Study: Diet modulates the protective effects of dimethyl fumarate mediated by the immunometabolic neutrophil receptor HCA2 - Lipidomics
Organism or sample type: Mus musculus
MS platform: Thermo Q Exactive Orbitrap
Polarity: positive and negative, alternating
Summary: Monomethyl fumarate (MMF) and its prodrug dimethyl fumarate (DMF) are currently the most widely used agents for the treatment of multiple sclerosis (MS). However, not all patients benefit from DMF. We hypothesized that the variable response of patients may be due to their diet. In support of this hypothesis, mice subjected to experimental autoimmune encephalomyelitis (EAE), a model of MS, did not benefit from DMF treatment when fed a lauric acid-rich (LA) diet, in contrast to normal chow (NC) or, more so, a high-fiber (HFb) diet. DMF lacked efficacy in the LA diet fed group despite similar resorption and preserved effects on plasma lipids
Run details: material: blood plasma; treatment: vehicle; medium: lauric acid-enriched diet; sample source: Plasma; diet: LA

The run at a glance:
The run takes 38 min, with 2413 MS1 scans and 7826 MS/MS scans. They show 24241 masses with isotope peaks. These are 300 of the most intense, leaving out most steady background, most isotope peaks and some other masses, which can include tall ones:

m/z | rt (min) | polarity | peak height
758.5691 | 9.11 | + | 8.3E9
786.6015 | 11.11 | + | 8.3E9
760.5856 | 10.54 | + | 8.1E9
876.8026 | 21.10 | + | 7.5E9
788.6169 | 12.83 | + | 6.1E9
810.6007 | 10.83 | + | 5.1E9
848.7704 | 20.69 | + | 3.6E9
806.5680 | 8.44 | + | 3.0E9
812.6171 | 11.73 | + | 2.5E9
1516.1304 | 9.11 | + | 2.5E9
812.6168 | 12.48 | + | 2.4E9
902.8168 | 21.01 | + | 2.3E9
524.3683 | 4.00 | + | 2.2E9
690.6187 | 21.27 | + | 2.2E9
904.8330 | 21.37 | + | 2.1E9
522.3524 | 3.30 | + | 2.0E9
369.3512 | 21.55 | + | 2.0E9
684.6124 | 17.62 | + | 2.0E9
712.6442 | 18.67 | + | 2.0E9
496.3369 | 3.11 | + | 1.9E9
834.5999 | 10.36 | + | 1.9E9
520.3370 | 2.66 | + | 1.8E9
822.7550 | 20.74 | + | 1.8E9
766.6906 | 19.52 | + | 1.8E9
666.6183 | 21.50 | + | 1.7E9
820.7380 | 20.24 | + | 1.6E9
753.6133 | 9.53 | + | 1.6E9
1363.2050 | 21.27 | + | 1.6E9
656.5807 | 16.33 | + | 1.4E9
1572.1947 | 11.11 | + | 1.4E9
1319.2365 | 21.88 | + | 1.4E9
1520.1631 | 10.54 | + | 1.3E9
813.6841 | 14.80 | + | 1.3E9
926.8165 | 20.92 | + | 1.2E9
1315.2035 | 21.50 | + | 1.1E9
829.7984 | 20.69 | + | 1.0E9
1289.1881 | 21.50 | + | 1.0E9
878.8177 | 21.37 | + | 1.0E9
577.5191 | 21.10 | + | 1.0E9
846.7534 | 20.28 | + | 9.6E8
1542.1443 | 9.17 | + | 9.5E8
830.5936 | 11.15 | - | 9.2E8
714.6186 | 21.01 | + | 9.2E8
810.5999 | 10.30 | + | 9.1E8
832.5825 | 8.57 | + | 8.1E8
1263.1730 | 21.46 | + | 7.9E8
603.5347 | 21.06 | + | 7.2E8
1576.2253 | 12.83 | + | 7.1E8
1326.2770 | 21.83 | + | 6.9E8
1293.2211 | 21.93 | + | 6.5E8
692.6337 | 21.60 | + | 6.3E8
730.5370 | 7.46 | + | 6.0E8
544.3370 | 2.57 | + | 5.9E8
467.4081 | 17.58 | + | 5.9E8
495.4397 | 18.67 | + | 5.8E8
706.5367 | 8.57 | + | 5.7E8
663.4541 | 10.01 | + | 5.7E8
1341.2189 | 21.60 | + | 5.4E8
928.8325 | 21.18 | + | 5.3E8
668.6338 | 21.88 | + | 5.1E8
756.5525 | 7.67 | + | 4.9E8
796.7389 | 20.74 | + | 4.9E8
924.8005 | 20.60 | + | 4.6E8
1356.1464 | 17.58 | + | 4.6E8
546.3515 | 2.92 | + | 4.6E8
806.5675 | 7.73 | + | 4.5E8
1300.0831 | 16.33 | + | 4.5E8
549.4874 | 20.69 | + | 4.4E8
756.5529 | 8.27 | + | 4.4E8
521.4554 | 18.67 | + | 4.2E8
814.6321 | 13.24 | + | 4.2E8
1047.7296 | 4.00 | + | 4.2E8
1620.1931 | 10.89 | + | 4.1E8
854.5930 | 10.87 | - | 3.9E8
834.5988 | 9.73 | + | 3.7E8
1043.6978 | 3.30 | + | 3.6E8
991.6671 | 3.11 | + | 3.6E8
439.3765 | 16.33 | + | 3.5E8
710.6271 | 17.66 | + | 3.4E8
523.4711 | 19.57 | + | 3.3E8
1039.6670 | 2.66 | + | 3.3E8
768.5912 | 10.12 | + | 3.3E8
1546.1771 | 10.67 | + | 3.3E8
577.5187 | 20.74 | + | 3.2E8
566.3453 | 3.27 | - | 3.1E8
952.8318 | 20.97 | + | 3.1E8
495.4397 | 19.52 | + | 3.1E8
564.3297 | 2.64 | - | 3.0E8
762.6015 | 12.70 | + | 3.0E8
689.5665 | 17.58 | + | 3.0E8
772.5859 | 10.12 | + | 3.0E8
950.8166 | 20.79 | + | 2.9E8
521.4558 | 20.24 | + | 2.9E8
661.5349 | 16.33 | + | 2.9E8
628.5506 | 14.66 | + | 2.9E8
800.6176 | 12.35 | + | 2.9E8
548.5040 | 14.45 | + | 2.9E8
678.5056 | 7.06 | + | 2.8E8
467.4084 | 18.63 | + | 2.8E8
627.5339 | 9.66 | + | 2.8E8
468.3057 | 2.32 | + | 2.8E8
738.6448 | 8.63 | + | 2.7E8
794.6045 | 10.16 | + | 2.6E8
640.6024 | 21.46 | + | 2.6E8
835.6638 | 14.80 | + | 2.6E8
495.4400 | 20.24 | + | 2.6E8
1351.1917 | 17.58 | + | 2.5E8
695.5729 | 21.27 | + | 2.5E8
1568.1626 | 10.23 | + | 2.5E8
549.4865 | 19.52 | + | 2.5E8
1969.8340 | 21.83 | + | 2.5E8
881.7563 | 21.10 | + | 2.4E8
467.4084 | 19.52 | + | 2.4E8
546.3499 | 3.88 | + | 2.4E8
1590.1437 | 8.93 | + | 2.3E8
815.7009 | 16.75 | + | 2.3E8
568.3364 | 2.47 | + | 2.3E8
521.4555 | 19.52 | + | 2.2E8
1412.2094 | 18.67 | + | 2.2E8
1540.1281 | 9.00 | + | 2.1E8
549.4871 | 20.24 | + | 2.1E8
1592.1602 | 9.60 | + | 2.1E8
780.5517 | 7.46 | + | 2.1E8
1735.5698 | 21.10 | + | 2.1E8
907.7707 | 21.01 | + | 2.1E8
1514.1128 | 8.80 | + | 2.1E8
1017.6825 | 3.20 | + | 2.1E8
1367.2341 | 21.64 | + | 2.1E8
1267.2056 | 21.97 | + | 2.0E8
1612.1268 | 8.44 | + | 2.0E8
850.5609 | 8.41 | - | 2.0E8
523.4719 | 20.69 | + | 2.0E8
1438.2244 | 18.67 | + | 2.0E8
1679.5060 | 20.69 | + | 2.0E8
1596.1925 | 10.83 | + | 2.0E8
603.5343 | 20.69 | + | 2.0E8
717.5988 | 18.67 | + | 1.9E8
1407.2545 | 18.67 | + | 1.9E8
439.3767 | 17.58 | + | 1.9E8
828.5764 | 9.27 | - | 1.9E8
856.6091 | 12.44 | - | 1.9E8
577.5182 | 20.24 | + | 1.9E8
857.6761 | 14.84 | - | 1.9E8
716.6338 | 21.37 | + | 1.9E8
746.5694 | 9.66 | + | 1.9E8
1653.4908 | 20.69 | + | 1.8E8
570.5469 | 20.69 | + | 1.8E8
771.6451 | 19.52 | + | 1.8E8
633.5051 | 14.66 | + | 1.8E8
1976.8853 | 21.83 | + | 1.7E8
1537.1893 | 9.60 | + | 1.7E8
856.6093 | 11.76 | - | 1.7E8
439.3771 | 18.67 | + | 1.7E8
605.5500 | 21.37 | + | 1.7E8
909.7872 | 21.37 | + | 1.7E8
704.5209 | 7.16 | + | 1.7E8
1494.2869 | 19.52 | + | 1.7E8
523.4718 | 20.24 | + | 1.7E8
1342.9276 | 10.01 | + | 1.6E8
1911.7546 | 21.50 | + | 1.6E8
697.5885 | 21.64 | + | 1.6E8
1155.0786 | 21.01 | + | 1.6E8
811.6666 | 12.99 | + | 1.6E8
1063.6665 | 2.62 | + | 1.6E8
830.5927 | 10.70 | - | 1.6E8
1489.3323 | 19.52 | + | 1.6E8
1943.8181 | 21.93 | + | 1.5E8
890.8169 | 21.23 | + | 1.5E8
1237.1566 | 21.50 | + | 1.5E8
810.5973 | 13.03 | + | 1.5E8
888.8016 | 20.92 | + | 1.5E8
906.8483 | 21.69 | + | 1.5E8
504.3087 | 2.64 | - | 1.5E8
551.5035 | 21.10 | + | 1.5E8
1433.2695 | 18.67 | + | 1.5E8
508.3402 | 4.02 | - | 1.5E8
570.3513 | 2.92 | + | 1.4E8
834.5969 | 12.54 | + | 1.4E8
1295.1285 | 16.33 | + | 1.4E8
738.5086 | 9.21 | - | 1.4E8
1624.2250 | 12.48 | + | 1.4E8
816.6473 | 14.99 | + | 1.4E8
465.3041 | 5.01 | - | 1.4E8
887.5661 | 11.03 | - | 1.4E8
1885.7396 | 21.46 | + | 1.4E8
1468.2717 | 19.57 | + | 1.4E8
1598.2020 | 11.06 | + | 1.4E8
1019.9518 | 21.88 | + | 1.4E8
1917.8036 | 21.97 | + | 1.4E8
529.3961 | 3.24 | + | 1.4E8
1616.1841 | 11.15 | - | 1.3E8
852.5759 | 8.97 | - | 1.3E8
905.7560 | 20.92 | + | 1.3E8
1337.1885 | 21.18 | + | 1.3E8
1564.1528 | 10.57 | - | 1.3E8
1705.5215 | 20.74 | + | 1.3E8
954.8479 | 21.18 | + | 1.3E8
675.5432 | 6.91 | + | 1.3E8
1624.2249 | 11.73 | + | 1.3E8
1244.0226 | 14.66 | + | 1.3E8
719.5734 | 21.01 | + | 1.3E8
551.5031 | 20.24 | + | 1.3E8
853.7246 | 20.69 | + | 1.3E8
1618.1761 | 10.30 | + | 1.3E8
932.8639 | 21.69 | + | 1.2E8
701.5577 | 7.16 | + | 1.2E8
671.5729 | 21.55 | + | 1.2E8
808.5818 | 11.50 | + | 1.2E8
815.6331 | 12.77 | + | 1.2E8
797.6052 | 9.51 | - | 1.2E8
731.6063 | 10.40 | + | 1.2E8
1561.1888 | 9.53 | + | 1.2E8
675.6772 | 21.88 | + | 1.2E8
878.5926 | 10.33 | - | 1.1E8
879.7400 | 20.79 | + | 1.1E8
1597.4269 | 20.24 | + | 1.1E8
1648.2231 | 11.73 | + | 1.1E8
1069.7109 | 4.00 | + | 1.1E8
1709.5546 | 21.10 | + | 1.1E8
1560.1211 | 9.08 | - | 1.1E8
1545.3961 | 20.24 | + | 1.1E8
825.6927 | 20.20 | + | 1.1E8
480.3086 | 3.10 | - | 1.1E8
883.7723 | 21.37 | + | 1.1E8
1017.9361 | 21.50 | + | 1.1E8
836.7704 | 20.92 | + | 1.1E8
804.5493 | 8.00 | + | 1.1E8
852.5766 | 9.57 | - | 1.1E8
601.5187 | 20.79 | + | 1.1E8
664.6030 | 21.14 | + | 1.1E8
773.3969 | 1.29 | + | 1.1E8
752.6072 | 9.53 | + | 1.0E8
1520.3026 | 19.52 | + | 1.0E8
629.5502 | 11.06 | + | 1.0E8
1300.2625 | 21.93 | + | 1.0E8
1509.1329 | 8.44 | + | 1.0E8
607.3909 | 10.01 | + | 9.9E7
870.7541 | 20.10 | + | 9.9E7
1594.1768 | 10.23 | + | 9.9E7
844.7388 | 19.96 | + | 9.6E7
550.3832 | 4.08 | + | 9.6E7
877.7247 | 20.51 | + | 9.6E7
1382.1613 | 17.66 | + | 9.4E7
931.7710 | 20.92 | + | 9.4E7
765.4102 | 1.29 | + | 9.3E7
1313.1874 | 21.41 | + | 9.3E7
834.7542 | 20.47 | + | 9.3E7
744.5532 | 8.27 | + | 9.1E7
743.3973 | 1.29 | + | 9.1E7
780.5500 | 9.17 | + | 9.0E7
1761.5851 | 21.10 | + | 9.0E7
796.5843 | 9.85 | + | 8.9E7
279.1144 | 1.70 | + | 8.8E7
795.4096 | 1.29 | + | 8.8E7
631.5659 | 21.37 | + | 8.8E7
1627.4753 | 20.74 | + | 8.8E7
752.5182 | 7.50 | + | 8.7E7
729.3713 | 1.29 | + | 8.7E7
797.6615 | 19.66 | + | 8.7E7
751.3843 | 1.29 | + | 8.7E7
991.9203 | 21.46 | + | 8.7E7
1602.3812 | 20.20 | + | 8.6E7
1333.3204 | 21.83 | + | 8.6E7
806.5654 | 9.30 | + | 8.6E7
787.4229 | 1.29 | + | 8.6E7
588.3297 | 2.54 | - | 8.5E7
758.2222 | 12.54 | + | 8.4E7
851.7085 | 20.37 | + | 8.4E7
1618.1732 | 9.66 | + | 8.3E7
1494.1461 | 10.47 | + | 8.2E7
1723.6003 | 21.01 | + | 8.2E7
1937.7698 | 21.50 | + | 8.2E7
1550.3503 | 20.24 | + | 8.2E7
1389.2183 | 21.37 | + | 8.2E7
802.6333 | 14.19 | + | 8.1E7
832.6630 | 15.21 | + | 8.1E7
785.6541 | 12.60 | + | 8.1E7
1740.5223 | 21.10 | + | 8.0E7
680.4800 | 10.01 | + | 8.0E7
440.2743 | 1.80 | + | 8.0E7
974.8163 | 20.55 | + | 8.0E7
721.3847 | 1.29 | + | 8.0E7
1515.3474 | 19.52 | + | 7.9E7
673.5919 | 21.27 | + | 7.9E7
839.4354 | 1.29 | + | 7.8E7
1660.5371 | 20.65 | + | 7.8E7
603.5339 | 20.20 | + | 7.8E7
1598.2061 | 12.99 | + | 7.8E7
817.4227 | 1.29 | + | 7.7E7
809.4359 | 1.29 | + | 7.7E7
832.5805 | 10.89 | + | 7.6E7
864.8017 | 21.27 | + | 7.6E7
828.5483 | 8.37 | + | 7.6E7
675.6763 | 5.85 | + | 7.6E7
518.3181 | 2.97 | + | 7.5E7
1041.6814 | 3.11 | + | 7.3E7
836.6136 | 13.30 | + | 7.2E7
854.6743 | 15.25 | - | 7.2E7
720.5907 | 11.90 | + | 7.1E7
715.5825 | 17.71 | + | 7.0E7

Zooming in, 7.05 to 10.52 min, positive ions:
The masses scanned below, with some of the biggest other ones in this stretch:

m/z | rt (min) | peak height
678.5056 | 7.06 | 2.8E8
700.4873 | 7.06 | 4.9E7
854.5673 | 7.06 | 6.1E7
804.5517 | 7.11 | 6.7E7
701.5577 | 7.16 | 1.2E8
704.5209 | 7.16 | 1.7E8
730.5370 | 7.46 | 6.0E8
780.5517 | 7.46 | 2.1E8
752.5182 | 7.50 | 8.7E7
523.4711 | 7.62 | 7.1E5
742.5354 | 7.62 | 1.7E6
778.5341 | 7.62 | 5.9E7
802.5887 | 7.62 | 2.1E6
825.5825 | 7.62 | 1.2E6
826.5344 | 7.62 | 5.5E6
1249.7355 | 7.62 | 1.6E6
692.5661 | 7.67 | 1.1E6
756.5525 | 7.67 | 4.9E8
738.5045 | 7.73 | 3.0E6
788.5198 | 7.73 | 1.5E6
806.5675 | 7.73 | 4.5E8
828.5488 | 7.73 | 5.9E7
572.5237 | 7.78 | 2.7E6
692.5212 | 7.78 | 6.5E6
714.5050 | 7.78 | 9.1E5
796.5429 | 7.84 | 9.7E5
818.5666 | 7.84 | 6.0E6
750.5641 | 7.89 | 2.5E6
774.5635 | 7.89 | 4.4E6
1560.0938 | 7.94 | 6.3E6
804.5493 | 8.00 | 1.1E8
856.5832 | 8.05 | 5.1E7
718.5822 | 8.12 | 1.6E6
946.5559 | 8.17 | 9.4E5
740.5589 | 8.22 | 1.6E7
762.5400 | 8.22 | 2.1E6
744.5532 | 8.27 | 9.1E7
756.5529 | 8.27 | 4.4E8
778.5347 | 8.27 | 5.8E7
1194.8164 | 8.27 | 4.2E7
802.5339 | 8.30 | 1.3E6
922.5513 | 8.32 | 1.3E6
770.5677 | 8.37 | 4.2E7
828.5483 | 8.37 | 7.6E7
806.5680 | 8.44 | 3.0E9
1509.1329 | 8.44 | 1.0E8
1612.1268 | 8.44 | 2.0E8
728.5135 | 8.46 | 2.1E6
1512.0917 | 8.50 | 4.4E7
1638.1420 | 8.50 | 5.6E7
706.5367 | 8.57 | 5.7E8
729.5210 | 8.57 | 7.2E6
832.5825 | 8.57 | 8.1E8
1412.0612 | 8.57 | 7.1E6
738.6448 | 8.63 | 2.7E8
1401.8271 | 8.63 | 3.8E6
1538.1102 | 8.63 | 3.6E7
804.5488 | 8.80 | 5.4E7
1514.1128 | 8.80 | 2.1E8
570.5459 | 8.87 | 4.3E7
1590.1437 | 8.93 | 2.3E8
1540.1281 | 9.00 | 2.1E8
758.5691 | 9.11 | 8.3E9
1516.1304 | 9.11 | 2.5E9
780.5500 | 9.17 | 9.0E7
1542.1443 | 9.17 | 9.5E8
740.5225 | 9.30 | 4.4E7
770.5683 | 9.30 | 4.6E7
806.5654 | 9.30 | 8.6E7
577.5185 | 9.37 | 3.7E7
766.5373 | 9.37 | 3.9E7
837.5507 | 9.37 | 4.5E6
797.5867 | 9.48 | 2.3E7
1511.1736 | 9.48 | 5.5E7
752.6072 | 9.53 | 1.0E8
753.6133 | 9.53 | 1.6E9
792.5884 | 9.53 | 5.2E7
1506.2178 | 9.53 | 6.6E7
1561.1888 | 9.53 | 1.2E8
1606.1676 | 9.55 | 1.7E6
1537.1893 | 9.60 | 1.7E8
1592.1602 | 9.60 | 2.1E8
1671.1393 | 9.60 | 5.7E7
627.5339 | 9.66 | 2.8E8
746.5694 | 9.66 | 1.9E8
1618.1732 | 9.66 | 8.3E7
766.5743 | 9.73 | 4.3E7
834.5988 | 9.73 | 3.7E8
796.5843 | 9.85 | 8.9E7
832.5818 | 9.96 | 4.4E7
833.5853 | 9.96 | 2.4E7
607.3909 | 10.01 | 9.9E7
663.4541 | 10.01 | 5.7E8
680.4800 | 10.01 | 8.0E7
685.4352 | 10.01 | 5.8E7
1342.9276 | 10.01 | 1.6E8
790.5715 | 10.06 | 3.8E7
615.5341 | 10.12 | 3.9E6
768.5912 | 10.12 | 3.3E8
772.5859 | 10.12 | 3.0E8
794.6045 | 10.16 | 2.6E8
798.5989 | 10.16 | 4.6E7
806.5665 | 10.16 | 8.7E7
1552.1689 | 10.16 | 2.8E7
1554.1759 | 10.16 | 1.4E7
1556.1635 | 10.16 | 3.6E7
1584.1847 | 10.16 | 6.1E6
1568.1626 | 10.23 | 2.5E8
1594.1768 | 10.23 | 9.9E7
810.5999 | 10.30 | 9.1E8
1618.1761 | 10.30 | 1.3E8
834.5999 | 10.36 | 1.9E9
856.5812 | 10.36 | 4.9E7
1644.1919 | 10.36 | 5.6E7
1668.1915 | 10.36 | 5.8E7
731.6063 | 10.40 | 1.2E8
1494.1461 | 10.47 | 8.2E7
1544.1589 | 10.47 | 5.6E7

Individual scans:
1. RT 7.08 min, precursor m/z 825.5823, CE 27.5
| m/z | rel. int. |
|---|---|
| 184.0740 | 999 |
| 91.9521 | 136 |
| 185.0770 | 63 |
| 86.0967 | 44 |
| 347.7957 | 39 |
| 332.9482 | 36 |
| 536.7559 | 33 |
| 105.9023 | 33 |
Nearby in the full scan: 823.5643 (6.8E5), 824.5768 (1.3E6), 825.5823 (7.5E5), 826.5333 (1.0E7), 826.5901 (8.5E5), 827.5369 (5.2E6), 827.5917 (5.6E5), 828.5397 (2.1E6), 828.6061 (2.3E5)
A weak lead: PC 38:5;O, C46H82NO9P, [M+H]+. The selected precursor is its M+1 isotope peak. Estimated probability 0.70.

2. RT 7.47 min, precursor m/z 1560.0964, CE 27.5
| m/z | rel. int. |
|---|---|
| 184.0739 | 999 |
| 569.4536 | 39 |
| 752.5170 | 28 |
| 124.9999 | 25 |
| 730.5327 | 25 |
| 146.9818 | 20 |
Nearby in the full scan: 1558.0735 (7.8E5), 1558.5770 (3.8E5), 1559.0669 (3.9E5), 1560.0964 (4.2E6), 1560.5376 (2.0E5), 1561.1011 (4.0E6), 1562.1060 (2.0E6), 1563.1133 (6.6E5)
Probably PC 36:5, C44H78NO8P, as [2M+H]+. This ion alone may not settle the call. Estimated probability 0.89.
Peak formulas, by exact mass:
- 184.0739 C5H15NO4P+

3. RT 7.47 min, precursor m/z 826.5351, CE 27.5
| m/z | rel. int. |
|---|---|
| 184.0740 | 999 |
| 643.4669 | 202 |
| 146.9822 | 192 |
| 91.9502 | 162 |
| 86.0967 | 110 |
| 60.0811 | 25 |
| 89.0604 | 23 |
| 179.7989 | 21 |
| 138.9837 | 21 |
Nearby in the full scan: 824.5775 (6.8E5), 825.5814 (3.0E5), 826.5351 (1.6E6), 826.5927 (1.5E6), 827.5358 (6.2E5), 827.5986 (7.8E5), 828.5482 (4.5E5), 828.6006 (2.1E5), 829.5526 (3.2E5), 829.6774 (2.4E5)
Ion formula C46H78NNaO8P+; adduct and structure open. This ion alone may not settle the call. Estimated probability 0.93.
Peak formulas, by exact mass:
- 146.9822 C2H5NaO4P+
- 86.0967 C5H12N+

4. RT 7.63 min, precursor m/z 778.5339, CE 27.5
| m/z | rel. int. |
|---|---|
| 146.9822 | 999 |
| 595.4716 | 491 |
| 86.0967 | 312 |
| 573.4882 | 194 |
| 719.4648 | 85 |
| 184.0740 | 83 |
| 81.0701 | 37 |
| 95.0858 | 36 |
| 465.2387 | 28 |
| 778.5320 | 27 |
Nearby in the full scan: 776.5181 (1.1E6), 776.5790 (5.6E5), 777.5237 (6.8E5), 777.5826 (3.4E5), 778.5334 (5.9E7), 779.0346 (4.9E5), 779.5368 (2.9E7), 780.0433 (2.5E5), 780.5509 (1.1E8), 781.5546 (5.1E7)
Ion formula C42H78NNaO8P+; adduct and structure open. Estimated probability 0.94. Likely class: Glycerophospholipids.
Peak formulas, by exact mass:
- 778.5320 C42H78NNaO8P+ (precursor)
- 719.4648 C39H69NaO8P+ loss of C3H9N
- 146.9822 C2H5NaO4P+
- 86.0967 C5H12N+

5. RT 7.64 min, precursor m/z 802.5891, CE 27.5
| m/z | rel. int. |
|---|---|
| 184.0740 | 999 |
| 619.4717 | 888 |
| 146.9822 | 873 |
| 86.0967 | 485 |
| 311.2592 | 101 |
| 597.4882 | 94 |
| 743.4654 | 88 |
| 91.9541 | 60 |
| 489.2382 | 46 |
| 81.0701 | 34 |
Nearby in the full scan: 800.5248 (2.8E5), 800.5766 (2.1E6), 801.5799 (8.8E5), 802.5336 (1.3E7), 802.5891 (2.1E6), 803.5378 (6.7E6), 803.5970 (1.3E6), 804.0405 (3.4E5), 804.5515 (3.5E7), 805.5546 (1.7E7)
A weak lead: PC 36:3;O, C44H82NO9P, [M+H]+. The selected precursor is its M+2 isotope peak. Estimated probability 0.56. The spectrum may be mixed.

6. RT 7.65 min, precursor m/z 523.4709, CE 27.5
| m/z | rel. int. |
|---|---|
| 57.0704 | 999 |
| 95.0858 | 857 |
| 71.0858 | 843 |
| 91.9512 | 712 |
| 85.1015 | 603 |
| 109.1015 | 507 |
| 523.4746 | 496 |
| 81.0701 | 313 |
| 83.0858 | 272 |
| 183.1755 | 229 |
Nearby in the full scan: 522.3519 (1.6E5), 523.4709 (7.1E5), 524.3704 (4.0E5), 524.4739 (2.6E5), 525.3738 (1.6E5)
Best ion formula, uncertain: C33H63O4+.
Peak formulas, by exact mass:
- 523.4746 C33H63O4+ (precursor)
- 183.1755 C12H23O+
- 109.1015 C8H13+
- 95.0858 C7H11+
- 85.1015 C6H13+
- 83.0858 C6H11+
- 81.0701 C6H9+
- 71.0858 C5H11+
- 57.0704 C4H9+

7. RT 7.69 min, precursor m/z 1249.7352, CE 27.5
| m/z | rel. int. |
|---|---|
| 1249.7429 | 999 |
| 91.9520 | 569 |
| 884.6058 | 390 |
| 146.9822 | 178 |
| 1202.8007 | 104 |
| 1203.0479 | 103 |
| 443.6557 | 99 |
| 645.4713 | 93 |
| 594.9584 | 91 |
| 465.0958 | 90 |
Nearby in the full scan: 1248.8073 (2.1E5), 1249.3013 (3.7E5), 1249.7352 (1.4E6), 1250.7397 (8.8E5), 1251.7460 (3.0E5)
Ion formula C60H110N2NaO23+; adduct and structure open. This ion alone may not settle the call.

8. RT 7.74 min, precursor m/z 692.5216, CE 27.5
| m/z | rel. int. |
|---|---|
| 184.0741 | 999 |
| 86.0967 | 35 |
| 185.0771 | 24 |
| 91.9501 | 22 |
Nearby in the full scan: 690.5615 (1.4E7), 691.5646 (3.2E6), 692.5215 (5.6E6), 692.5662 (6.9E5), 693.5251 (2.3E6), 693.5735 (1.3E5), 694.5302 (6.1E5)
Lipid: PC 29:0 (C37H74NO8P, [M+H]+). Only the total of carbons and double bonds is known.
Peak formulas, by exact mass:
- 184.0741 C5H15NO4P+

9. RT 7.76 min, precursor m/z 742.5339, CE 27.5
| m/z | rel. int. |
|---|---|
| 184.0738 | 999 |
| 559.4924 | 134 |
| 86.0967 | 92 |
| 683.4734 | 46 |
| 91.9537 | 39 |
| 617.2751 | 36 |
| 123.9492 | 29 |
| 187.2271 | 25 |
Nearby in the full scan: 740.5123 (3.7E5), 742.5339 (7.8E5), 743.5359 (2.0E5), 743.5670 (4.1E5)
Best ion formula, uncertain: C41H77NO8P+.
Peak formulas, by exact mass:
- 184.0738 C5H15NO4P+
- 86.0967 C5H12N+

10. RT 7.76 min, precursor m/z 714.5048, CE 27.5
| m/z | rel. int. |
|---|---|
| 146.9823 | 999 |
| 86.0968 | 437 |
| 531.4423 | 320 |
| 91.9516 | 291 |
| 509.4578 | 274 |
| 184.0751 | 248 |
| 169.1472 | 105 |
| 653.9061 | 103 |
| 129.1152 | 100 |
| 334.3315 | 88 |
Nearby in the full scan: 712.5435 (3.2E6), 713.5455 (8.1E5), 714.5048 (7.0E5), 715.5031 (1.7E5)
Comes out with scan 8, and the two masses fit one molecule, C37H74NO8P, as [M+H]+ there and [M+Na]+ here. The ion is then C37H74NNaO8P+.
Peak formulas, by exact mass:
- 146.9823 C2H5NaO4P+
- 86.0968 C5H12N+

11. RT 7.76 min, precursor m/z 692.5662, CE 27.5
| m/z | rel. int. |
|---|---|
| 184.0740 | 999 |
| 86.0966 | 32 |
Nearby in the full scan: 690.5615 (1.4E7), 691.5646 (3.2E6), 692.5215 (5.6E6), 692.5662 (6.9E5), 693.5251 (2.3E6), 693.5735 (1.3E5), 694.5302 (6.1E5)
Ion C38H79NO7P+, likely [M+H]+ of C38H78NO7P; structure open. Estimated probability 0.90.
Peak formulas, by exact mass:
- 184.0740 C5H15NO4P+

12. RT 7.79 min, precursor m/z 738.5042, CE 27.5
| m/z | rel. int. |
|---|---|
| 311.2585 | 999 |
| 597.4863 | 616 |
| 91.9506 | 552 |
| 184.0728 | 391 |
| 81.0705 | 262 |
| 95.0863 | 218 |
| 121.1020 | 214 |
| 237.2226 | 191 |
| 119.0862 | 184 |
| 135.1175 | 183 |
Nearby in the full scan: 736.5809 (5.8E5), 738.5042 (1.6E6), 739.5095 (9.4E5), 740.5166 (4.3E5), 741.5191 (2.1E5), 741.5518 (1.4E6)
Ion formula C41H73NO8P+; adduct and structure open. Estimated probability 0.98. Likely class: Glycerophospholipids.
Peak formulas, by exact mass:
- 311.2585 C19H35O3+
- 237.2226 C16H29O+
- 184.0728 C5H15NO4P+
- 135.1175 C10H15+
- 121.1020 C9H13+
- 119.0862 C9H11+
- 95.0863 C7H11+
- 81.0705 C6H9+

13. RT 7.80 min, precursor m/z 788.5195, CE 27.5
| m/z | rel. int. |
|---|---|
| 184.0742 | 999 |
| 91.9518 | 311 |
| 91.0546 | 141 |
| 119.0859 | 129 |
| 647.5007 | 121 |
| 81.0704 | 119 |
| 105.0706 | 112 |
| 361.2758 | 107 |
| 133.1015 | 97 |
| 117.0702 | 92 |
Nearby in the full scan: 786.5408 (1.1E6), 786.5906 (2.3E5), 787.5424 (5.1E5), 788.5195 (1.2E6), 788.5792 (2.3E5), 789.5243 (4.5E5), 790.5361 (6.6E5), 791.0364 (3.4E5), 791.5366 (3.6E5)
Ion formula C40H80KNO9P+; adduct and structure open. This ion alone may not settle the call. Estimated probability 0.97.
Peak formulas, by exact mass:
- 361.2758 C23H37O3+
- 133.1015 C10H13+
- 119.0859 C9H11+
- 117.0702 C9H9+
- 105.0706 C8H9+
- 91.0546 C7H7+
- 81.0704 C6H9+

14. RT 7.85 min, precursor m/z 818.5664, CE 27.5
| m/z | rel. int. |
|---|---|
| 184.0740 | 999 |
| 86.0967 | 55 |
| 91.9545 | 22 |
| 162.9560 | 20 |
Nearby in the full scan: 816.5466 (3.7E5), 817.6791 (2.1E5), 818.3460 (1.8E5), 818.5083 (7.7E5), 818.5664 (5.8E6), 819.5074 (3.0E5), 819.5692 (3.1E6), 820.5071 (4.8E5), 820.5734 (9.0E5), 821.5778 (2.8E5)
Ion formula C47H81NO8P+; adduct and structure open. Estimated probability 0.94. Likely class: Glycerophospholipids.
Peak formulas, by exact mass:
- 184.0740 C5H15NO4P+
- 86.0967 C5H12N+

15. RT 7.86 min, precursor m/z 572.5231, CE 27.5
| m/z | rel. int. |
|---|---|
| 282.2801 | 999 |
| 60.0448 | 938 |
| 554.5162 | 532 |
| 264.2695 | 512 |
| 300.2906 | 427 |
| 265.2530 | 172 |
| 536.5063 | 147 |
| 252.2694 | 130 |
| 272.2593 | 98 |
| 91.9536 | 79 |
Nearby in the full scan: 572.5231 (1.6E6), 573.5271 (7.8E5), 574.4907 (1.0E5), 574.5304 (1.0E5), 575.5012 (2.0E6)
Ion formula C34H70NO5+; adduct and structure open. Estimated probability 1.00. Likely class: Sphingolipids.
Peak formulas, by exact mass:
- 554.5162 C34H68NO4+ loss of H2O
- 536.5063 C34H66NO3+ loss of 2 H2O
- 300.2906 C18H38NO2+
- 282.2801 C18H36NO+
- 272.2593 C16H34NO2+
- 265.2530 C18H33O+
- 264.2695 C18H34N+
- 252.2694 C17H34N+
- 60.0448 C2H6NO+

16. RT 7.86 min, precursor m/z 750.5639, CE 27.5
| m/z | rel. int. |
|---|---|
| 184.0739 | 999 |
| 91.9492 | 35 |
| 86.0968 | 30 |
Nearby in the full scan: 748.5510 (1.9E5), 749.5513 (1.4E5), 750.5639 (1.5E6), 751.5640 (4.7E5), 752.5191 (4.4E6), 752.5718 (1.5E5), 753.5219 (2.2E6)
Ion formula C40H81NO9P+; adduct and structure open. Estimated probability 1.00. Likely class: Glycerophospholipids.
Peak formulas, by exact mass:
- 184.0739 C5H15NO4P+

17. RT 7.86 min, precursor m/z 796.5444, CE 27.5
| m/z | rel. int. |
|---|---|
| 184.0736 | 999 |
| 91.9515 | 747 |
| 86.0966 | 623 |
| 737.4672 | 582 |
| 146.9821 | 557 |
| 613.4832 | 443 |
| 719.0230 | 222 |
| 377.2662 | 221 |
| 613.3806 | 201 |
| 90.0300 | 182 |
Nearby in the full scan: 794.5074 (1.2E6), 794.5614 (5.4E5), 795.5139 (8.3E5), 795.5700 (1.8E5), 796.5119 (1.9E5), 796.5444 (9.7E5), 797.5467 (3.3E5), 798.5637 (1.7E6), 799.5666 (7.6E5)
Best ion formula, uncertain: C42H80NNaO9P+. The call may need more than this one scan. Estimated probability 0.69.
Peak formulas, by exact mass:
- 613.3806 C31H59NaO8P+
- 377.2662 C21H38NaO4+
- 146.9821 C2H5NaO4P+
- 86.0966 C5H12N+

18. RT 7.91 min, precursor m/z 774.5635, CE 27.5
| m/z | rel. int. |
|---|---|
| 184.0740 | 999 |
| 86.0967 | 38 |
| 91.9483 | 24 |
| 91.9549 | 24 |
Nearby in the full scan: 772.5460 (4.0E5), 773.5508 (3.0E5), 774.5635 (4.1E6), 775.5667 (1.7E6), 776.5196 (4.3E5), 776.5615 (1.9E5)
Probably PC 34:2;O, C42H80NO9P, as [M+H]+. Estimated probability 0.86.
Peak formulas, by exact mass:
- 184.0740 C5H15NO4P+

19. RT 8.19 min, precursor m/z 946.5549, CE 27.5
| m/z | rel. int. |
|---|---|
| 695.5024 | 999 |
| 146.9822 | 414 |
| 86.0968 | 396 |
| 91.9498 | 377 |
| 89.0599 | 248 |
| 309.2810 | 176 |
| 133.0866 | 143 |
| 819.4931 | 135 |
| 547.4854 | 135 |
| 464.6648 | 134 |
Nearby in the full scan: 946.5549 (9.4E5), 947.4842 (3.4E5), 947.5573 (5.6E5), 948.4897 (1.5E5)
Fragments with one fitting formula: 89.0599 C4H9O2+, 86.0968 C5H12N+. Commonly read as 89.0599 (polyethylene glycol unit), 86.0968 (leucine or isoleucine immonium), though other structures fit.

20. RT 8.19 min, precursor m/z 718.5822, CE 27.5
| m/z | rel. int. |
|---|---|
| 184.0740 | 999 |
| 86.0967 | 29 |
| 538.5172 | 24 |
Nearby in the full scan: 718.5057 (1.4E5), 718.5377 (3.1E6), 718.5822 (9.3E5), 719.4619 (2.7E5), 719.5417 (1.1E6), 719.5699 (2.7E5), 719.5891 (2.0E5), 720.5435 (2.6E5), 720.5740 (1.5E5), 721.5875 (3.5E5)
Formula candidates: C39H81N3O6P+, score 0.09. The spectrum may be mixed.

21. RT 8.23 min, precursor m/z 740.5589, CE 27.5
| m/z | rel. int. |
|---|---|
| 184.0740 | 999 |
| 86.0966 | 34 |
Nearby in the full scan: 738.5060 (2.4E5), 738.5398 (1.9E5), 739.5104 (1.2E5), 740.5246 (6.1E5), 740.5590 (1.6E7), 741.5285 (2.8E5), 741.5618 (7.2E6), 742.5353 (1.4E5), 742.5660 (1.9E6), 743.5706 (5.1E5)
A weak lead: PC O-34:4, C42H78NO7P, [M+H]+. Estimated probability 0.68.
Peak formulas, by exact mass:
- 184.0740 C5H15NO4P+

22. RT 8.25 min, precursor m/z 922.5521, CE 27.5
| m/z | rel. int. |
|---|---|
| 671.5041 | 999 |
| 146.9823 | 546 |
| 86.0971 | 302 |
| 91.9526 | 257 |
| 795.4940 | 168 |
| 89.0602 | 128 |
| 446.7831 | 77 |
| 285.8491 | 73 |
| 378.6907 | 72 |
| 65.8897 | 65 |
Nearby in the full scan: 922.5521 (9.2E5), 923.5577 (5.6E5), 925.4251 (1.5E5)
Fragments with one fitting formula: 89.0602 C4H9O2+, 86.0971 C5H12N+. Commonly read as 86.0971 (leucine or isoleucine immonium), though other structures fit.

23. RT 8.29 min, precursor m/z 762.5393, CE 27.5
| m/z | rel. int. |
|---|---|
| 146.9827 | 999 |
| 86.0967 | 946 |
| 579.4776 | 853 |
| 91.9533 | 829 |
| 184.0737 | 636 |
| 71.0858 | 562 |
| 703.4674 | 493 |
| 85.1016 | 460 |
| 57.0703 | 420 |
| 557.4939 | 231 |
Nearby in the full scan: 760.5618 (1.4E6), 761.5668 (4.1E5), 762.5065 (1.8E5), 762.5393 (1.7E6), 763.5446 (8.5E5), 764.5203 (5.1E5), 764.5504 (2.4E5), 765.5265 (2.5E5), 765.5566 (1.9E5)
Comes out with scan 21, and together they fit one molecule, C42H78NO7P, as [M+H]+ there and [M+Na]+ here. Probably PC O-34:4, C42H78NO7P, as [M+Na]+. Estimated probability 0.88.
Peak formulas, by exact mass:
- 703.4674 C39H69NaO7P+ loss of C3H9N
- 146.9827 C2H5NaO4P+
- 86.0967 C5H12N+
- 85.1016 C6H13+
- 71.0858 C5H11+
- 57.0703 C4H9+

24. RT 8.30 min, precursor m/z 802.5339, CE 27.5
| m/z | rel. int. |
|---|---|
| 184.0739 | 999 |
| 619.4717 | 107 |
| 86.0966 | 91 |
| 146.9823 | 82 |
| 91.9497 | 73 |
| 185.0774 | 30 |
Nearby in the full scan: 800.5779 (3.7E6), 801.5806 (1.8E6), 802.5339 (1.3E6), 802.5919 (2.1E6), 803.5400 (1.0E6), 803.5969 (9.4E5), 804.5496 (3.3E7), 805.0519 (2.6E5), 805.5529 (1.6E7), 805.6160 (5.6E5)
Best ion formula, uncertain: C44H78NNaO8P+. Estimated probability 0.87. Likely class: Glycerophospholipids. The spectrum may be mixed.
Peak formulas, by exact mass:
- 146.9823 C2H5NaO4P+
- 86.0966 C5H12N+

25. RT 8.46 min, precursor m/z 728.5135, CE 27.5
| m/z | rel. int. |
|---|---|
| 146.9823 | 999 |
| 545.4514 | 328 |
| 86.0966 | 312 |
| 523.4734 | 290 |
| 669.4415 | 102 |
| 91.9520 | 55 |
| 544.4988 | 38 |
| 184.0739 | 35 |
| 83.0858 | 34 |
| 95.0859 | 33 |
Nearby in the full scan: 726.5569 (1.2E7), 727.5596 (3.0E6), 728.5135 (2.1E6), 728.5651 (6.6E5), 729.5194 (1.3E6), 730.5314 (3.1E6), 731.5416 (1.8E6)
Ion C38H76NNaO8P+, likely [M+Na]+ of C38H76NO8P; structure open. Estimated probability 0.92. Likely class: Glycerophospholipids.
Peak formulas, by exact mass:
- 146.9823 C2H5NaO4P+
- 86.0966 C5H12N+

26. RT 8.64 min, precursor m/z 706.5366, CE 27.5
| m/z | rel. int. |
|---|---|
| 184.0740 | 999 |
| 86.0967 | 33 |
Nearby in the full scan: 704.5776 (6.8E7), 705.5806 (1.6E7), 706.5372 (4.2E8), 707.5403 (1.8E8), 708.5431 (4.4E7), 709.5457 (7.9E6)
[M+H]+ of PC 30:0, C38H76NO8P. Estimated probability 0.93.
Peak formulas, by exact mass:
- 184.0740 C5H15NO4P+

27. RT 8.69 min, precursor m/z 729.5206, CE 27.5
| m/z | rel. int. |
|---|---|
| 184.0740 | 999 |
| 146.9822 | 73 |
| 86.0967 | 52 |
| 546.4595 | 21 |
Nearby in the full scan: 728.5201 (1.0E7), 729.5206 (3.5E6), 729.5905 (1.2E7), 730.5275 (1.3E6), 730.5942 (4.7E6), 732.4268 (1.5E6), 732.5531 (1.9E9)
Best ion formula, uncertain: C38H76NNaO8P+. Estimated probability 0.83. Likely class: Glycerophospholipids. The selected precursor is its M+1 isotope peak. The spectrum may be mixed.

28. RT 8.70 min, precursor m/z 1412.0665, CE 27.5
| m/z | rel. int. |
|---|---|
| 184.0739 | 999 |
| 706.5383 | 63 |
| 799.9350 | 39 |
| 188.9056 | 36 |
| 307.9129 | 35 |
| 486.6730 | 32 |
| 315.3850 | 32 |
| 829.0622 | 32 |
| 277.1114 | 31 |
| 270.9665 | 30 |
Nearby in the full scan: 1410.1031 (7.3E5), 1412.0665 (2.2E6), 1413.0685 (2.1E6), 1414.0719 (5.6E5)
Comes out with scan 26, and the two masses fit one molecule, C38H76NO8P, as [M+H]+ there and [2M+H]+ here. Probably PC 30:0, C38H76NO8P, as [2M+H]+. This ion alone may not settle the call. Estimated probability 0.86.
Peak formulas, by exact mass:
- 184.0739 C5H15NO4P+

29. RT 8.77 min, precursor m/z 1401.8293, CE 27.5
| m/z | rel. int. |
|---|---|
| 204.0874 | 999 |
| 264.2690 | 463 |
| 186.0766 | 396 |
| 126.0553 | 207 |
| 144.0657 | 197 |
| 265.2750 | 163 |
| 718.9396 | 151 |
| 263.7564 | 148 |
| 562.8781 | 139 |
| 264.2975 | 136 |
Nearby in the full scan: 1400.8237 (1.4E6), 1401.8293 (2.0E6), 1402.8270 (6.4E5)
Tentatively CCCCCCCCCCCCCC=CC(O)C(COC1OC(CO)C(OC2OC(CO)C(OC3OC(CO)C(O)C(O)C3NC(C)=O)C(OC3(C(=O)O)CC(O)C(NC(=O)CO)C(C(O)C(O)CO)O3)C2O)C(O)C1O)NC(=O)CCCCCCCCCCCCCCCCC or a related isomer (C67H121N3O27, [M+H]+). Estimated probability 0.52. Likely class: Sphingolipids. The selected precursor is its M+1 isotope peak.

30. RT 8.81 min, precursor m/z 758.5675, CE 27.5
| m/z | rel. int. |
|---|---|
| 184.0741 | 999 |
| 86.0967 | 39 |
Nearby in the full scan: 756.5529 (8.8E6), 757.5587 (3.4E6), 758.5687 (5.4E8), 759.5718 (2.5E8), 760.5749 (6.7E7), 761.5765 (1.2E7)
Ion C42H81NO8P+, likely [M+H]+ of C42H80NO8P; structure open. Estimated probability 0.89.
Peak formulas, by exact mass:
- 184.0741 C5H15NO4P+

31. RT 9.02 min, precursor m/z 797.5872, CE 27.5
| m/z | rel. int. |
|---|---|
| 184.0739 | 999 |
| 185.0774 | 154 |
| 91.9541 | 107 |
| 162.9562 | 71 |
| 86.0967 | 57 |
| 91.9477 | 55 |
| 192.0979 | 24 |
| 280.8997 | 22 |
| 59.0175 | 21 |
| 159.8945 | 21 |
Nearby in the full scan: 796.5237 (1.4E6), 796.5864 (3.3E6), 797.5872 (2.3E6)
Best ion formula, uncertain: C45H83NO8P+.

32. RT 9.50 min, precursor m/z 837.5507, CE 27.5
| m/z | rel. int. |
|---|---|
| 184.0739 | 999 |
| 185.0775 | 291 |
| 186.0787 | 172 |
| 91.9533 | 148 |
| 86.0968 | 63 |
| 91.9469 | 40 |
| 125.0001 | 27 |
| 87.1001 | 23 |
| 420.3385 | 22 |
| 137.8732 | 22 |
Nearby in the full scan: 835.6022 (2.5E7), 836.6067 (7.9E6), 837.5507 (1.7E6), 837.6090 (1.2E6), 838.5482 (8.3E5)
A weak lead: PS 40:6, C46H78NO10P, [M+H]+. The selected precursor is its M+1 isotope peak. Estimated probability 0.67.

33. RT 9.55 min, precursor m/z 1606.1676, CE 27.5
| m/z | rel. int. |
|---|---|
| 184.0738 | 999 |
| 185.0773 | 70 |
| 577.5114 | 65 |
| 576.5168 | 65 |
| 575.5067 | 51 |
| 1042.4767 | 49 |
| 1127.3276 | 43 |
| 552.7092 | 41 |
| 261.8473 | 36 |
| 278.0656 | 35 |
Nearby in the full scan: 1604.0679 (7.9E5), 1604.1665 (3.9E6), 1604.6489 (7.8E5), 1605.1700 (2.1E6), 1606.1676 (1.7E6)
Probably PC O-38:6, C46H82NO7P, as [2M+Na]+. This ion alone may not settle the call. Estimated probability 0.82.

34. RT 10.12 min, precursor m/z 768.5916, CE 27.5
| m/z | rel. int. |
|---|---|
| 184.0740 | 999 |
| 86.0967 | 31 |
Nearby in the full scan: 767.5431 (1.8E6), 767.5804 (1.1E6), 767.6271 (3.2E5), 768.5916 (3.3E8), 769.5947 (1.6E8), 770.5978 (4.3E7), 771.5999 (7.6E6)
[M+H]+ of PC O-36:4, C44H82NO7P. Estimated probability 0.93.
Peak formulas, by exact mass:
- 184.0740 C5H15NO4P+

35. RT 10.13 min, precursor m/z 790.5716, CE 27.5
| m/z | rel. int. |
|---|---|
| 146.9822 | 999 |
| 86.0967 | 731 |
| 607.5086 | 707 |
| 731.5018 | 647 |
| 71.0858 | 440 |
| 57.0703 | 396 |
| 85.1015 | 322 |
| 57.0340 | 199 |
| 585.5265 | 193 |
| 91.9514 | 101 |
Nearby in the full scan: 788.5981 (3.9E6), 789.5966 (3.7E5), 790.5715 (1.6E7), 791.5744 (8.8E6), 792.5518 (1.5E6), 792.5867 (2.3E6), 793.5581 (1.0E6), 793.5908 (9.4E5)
Elutes with scan 34, and the two masses fit one molecule, C44H82NO7P, as [M+H]+ there and [M+Na]+ here. That would make the ion C44H82NNaO7P+.
Peak formulas, by exact mass:
- 731.5018 C41H73NaO7P+ loss of C3H9N
- 146.9822 C2H5NaO4P+
- 86.0967 C5H12N+
- 85.1015 C6H13+
- 71.0858 C5H11+
- 57.0703 C4H9+
- 57.0340 C3H5O+

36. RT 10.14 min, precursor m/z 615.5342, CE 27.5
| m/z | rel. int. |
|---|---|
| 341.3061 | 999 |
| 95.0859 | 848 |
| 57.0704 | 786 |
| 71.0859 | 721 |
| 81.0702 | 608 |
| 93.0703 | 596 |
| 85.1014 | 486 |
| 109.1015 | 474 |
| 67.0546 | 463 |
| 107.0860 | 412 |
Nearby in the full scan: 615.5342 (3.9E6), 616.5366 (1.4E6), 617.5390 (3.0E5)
Formula candidates: C40H71O4+, score 0.74. Top candidate: [M+H]+ of C40H70O4. Under C40H71O4+: peaks explained: 341.3061 C21H41O3+, 109.1015 C8H13+, 107.0860 C8H11+, 95.0859 C7H11+, 93.0703 C7H9+, 85.1014 C6H13+, 81.0702 C6H9+, 71.0859 C5H11+, 67.0546 C5H7+, 57.0704 C4H9+.

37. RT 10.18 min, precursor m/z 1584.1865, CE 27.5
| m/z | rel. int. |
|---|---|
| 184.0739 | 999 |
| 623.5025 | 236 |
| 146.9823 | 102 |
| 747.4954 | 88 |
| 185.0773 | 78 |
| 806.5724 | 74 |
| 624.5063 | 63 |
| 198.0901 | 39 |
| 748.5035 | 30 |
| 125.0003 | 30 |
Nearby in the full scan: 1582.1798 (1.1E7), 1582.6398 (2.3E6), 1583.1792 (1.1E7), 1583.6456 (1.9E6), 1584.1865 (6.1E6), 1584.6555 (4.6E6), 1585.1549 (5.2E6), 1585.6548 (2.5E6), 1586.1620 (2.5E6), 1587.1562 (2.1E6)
Probably PC O-38:6, C46H82NO7P, as [2M+H]+. This ion alone may not settle the call. Estimated probability 0.76.
Peak formulas, by exact mass:
- 184.0739 C5H15NO4P+

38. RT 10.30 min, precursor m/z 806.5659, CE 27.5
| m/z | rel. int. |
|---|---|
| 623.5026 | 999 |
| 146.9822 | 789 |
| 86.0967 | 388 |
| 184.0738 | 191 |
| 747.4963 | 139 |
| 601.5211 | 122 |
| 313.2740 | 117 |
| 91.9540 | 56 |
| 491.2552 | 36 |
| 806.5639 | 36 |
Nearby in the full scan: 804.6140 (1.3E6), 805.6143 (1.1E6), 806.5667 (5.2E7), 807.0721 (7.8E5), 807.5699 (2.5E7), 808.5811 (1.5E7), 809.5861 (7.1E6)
Ion C44H82NNaO8P+, likely [M+Na]+ of C44H82NO8P; structure open. Estimated probability 0.80. Likely class: Glycerophospholipids.
Peak formulas, by exact mass:
- 806.5639 C44H82NNaO8P+ (precursor)
- 747.4963 C41H73NaO8P+ loss of C3H9N
- 313.2740 C19H37O3+
- 146.9822 C2H5NaO4P+
- 86.0967 C5H12N+

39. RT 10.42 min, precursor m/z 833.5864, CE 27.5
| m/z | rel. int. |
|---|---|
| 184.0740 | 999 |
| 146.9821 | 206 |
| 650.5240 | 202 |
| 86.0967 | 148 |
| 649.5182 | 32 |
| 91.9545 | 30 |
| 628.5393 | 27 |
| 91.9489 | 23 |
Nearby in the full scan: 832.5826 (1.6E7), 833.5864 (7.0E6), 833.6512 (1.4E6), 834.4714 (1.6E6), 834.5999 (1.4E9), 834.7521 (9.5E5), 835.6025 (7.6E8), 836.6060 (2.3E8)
Best ion formula, uncertain: C46H84NNaO8P+. The selected precursor is its M+1 isotope peak. Estimated probability 0.89.

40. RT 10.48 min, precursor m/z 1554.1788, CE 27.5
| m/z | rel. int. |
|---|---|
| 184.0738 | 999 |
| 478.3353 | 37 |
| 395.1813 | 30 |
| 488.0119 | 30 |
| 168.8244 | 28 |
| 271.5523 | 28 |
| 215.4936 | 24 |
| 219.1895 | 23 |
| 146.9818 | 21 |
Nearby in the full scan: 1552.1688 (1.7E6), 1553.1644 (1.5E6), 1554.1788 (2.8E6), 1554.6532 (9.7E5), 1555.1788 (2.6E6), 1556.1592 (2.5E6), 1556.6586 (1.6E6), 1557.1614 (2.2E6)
Best ion formula, uncertain: C83H165N4O17P2+. The selected precursor is its M+2 isotope peak. Estimated probability 0.57.

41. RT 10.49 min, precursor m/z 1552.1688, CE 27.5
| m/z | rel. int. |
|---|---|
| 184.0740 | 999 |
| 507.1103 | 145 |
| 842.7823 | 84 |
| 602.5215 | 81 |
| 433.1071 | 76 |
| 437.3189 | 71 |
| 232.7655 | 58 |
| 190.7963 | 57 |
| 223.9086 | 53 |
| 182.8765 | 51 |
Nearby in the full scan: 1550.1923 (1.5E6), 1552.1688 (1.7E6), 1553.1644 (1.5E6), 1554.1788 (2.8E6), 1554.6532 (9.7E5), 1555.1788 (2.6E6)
Tentatively CCCCCCCCCCCCCC(=O)NC(COCCC(CCCCCCC)OC(=O)CCCCCCCCCCC)COP(=O)(O)OCCNC(=O)NCCOP(=O)(O)OCC(COCCC(CCCCCCC)OC(=O)CCCCCCCCCCC)NC(=O)CCCCCCCCCCCCC or a related isomer (C83H164N4O17P2, [M+H]+). A better scan would help confirm this. Estimated probability 0.54.
Peak formulas, by exact mass:
- 184.0740 C5H15NO4P+

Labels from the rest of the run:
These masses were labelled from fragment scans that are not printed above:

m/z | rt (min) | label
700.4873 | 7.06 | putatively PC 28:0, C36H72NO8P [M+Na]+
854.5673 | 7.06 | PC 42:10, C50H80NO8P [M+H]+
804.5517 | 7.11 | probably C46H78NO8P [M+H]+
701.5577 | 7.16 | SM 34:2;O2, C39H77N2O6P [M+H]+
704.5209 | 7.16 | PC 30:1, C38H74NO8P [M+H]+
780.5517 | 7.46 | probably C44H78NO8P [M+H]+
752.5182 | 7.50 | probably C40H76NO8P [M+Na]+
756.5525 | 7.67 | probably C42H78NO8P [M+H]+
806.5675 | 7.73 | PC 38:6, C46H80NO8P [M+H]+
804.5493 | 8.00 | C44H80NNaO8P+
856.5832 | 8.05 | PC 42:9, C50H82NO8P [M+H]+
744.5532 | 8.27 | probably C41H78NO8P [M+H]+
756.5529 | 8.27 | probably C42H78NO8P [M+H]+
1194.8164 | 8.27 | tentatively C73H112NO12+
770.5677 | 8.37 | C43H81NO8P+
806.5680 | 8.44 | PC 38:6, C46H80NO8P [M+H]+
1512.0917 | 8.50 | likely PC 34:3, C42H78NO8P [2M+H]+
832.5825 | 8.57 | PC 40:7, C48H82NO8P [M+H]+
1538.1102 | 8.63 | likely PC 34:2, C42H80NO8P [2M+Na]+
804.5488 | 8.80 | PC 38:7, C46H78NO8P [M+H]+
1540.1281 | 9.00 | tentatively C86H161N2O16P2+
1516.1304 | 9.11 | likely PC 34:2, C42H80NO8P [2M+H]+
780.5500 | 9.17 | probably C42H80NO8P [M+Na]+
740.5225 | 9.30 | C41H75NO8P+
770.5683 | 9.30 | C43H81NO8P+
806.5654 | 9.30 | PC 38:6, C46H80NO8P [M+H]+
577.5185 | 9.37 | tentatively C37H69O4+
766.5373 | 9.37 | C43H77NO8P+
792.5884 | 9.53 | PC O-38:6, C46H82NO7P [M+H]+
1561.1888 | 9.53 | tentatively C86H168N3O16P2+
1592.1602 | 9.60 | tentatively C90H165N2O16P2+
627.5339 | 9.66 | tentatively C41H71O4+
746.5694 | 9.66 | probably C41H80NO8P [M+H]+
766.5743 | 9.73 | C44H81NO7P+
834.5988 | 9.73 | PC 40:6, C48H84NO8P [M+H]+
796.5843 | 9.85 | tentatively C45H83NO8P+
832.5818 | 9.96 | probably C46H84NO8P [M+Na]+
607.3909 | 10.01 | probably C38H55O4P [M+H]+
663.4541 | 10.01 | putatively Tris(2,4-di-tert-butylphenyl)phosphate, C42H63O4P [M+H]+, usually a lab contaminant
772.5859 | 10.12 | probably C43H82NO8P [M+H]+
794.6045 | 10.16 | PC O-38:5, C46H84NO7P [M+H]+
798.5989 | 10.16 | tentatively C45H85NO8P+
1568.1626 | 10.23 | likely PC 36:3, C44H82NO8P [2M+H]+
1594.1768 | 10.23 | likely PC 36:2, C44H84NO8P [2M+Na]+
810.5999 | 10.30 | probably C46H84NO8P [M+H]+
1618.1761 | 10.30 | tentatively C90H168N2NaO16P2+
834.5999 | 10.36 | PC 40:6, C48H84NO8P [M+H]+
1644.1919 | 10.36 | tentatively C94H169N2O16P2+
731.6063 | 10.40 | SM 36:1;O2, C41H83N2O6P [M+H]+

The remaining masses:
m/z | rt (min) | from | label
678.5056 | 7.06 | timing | probably [M+H]+ of the molecule that gives 700.4873 (putatively PC 28:0)
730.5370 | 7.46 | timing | probably [M+H]+ of the molecule that gives 752.5182 (C40H76NO8P)
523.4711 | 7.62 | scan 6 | tentatively C33H63O4+
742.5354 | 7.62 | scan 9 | tentatively C41H77NO8P+
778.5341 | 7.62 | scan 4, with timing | probably [M+Na]+ of the molecule that gives 756.5525 (C42H78NO8P)
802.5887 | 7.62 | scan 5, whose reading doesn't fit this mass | unknown
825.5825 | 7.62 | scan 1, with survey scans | probably an isotope peak of 824.5775
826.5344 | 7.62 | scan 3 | probably C46H78NNaO8P+
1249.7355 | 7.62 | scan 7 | probably C60H110N2NaO23+
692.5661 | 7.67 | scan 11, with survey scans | probably an isotope peak of 689.5579, and not the ion that its scan alone suggests
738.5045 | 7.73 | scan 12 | C41H73NO8P+
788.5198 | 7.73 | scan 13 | probably C40H80KNO9P+
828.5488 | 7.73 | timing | probably [M+Na]+ of the molecule that gives 806.5675 (PC 38:6)
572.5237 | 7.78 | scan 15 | C34H70NO5+
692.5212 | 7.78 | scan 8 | PC 29:0, C37H74NO8P [M+H]+
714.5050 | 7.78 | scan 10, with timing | probably [M+Na]+ of the molecule that gives 692.5212 (PC 29:0)
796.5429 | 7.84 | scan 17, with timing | probably [M+Na]+ of the molecule that gives 774.5635 (likely PC 34:2;O)
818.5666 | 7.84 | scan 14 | C47H81NO8P+
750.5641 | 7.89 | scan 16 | C40H81NO9P+
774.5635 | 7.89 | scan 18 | likely PC 34:2;O, C42H80NO9P [M+H]+
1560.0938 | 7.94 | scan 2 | likely PC 36:5, C44H78NO8P [2M+H]+
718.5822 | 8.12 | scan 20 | unknown
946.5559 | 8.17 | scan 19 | unknown
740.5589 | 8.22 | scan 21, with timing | probably [M+H]+ of the molecule that gives 762.5400 (likely PC O-34:4)
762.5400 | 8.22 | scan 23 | likely PC O-34:4, C42H78NO7P [M+Na]+
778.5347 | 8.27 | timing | probably [M+Na]+ of the molecule that gives 756.5529 (C42H78NO8P)
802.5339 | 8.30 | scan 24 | tentatively C44H78NNaO8P+ (the spectrum may be mixed)
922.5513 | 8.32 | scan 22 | unknown
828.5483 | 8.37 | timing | probably [M+Na]+ of the molecule that gives 806.5680 (PC 38:6)
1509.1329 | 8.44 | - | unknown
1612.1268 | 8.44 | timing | probably [2M+H]+ of the molecule that gives 806.5680 (PC 38:6)
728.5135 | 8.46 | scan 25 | probably C38H76NO8P [M+Na]+
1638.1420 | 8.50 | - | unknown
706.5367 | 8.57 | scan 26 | PC 30:0, C38H76NO8P [M+H]+
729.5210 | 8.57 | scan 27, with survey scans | probably an isotope peak of 728.5187
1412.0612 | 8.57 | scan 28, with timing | probably [2M+H]+ of the molecule that gives 706.5367 (PC 30:0)
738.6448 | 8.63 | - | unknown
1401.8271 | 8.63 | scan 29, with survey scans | probably an isotope peak of 1400.8241
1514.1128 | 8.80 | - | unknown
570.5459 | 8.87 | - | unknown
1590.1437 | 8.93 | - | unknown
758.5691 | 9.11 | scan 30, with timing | probably [M+H]+ of the molecule that gives 1516.1304 (likely PC 34:2)
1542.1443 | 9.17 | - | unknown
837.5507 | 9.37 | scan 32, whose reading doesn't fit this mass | unknown
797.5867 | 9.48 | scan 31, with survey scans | probably an isotope peak of 796.5831
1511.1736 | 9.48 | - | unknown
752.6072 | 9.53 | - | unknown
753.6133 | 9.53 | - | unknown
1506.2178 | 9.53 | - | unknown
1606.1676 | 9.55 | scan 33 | likely PC O-38:6, C46H82NO7P [2M+Na]+
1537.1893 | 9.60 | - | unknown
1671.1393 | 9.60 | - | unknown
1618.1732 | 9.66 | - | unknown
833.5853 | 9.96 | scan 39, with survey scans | probably an isotope peak of 832.5818
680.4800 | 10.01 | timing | probably [M+NH4]+ of the molecule that gives 663.4541 (putatively Tris(2,4-di-tert-butylphenyl)phosphate), usually a lab contaminant
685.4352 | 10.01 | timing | probably [M+Na]+ of the molecule that gives 663.4541 (putatively Tris(2,4-di-tert-butylphenyl)phosphate), usually a lab contaminant
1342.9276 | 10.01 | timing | probably [2M+NH4]+ of the molecule that gives 663.4541 (putatively Tris(2,4-di-tert-butylphenyl)phosphate), usually a lab contaminant
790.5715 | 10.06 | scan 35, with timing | probably [M+Na]+ of the molecule that gives 768.5912 (PC O-36:4)
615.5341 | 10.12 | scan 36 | unknown
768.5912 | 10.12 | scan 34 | PC O-36:4, C44H82NO7P [M+H]+
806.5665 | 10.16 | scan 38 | probably C44H82NO8P [M+Na]+
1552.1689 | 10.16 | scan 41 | tentatively CCCCCCCCCCCCCC(=O)NC(COCCC(CCCCCCC)OC(=O)CCCCCCCCCCC)COP(=O)(O)OCCNC(=O)NCCOP(=O)(O)OCC(COCCC(CCCCCCC)OC(=O)CCCCCCCCCCC)NC(=O)CCCCCCCCCCCCC or an isomer, C83H164N4O17P2 [M+H]+
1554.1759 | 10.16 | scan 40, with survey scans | probably an isotope peak of 1552.1689
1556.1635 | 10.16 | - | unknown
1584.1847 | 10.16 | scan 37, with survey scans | probably an isotope peak of 1582.1802, and not the ion that its scan alone suggests
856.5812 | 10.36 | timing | probably [M+Na]+ of the molecule that gives 834.5999 (PC 40:6)
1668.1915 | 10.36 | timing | probably [2M+H]+ of the molecule that gives 834.5999 (PC 40:6)
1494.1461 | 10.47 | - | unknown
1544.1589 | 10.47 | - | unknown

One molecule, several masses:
- At 7.06 min, 2 masses probably come from one molecule, putatively PC 28:0 (C36H72NO8P): 700.4873 [M+Na]+ and 678.5056 [M+H]+.
- At 7.50 min, 2 masses probably come from one molecule, C40H76NO8P: 752.5182 [M+Na]+ and 730.5370 [M+H]+.
- At 7.67 min, 2 masses probably come from one molecule, C42H78NO8P: 756.5525 [M+H]+ and 778.5341 [M+Na]+.
- At 7.73 min, 2 masses probably come from one molecule, PC 38:6 (C46H80NO8P): 806.5675 [M+H]+ and 828.5488 [M+Na]+.
- At 7.78 min, 2 masses probably come from one molecule, PC 29:0 (C37H74NO8P): 692.5212 [M+H]+ and 714.5050 [M+Na]+.
- At 7.89 min, 2 masses probably come from one molecule, likely PC 34:2;O (C42H80NO9P): 774.5635 [M+H]+ and 796.5429 [M+Na]+.
- At 8.22 min, 2 masses probably come from one molecule, likely PC O-34:4 (C42H78NO7P): 762.5400 [M+Na]+ and 740.5589 [M+H]+.
- At 8.27 min, 2 masses probably come from one molecule, C42H78NO8P: 756.5529 [M+H]+ and 778.5347 [M+Na]+.
- At 8.44 min, 3 masses probably come from one molecule, PC 38:6 (C46H80NO8P): 806.5680 [M+H]+, 828.5483 [M+Na]+ and 1612.1268 [2M+H]+.
- At 8.57 min, 2 masses probably come from one molecule, PC 30:0 (C38H76NO8P): 706.5367 [M+H]+ and 1412.0612 [2M+H]+.
- At 9.11 min, 2 masses probably come from one molecule, likely PC 34:2 (C42H80NO8P): 1516.1304 [2M+H]+ and 758.5691 [M+H]+.
- At 10.01 min, 4 masses probably come from one molecule, putatively Tris(2,4-di-tert-butylphenyl)phosphate (C42H63O4P), usually a lab contaminant: 663.4541 [M+H]+, 685.4352 [M+Na]+, 680.4800 [M+NH4]+ and 1342.9276 [2M+NH4]+.
- At 10.12 min, 2 masses probably come from one molecule, PC O-36:4 (C44H82NO7P): 768.5912 [M+H]+ and 790.5715 [M+Na]+.
- At 10.36 min, 3 masses probably come from one molecule, PC 40:6 (C48H84NO8P): 834.5999 [M+H]+, 856.5812 [M+Na]+ and 1668.1915 [2M+H]+.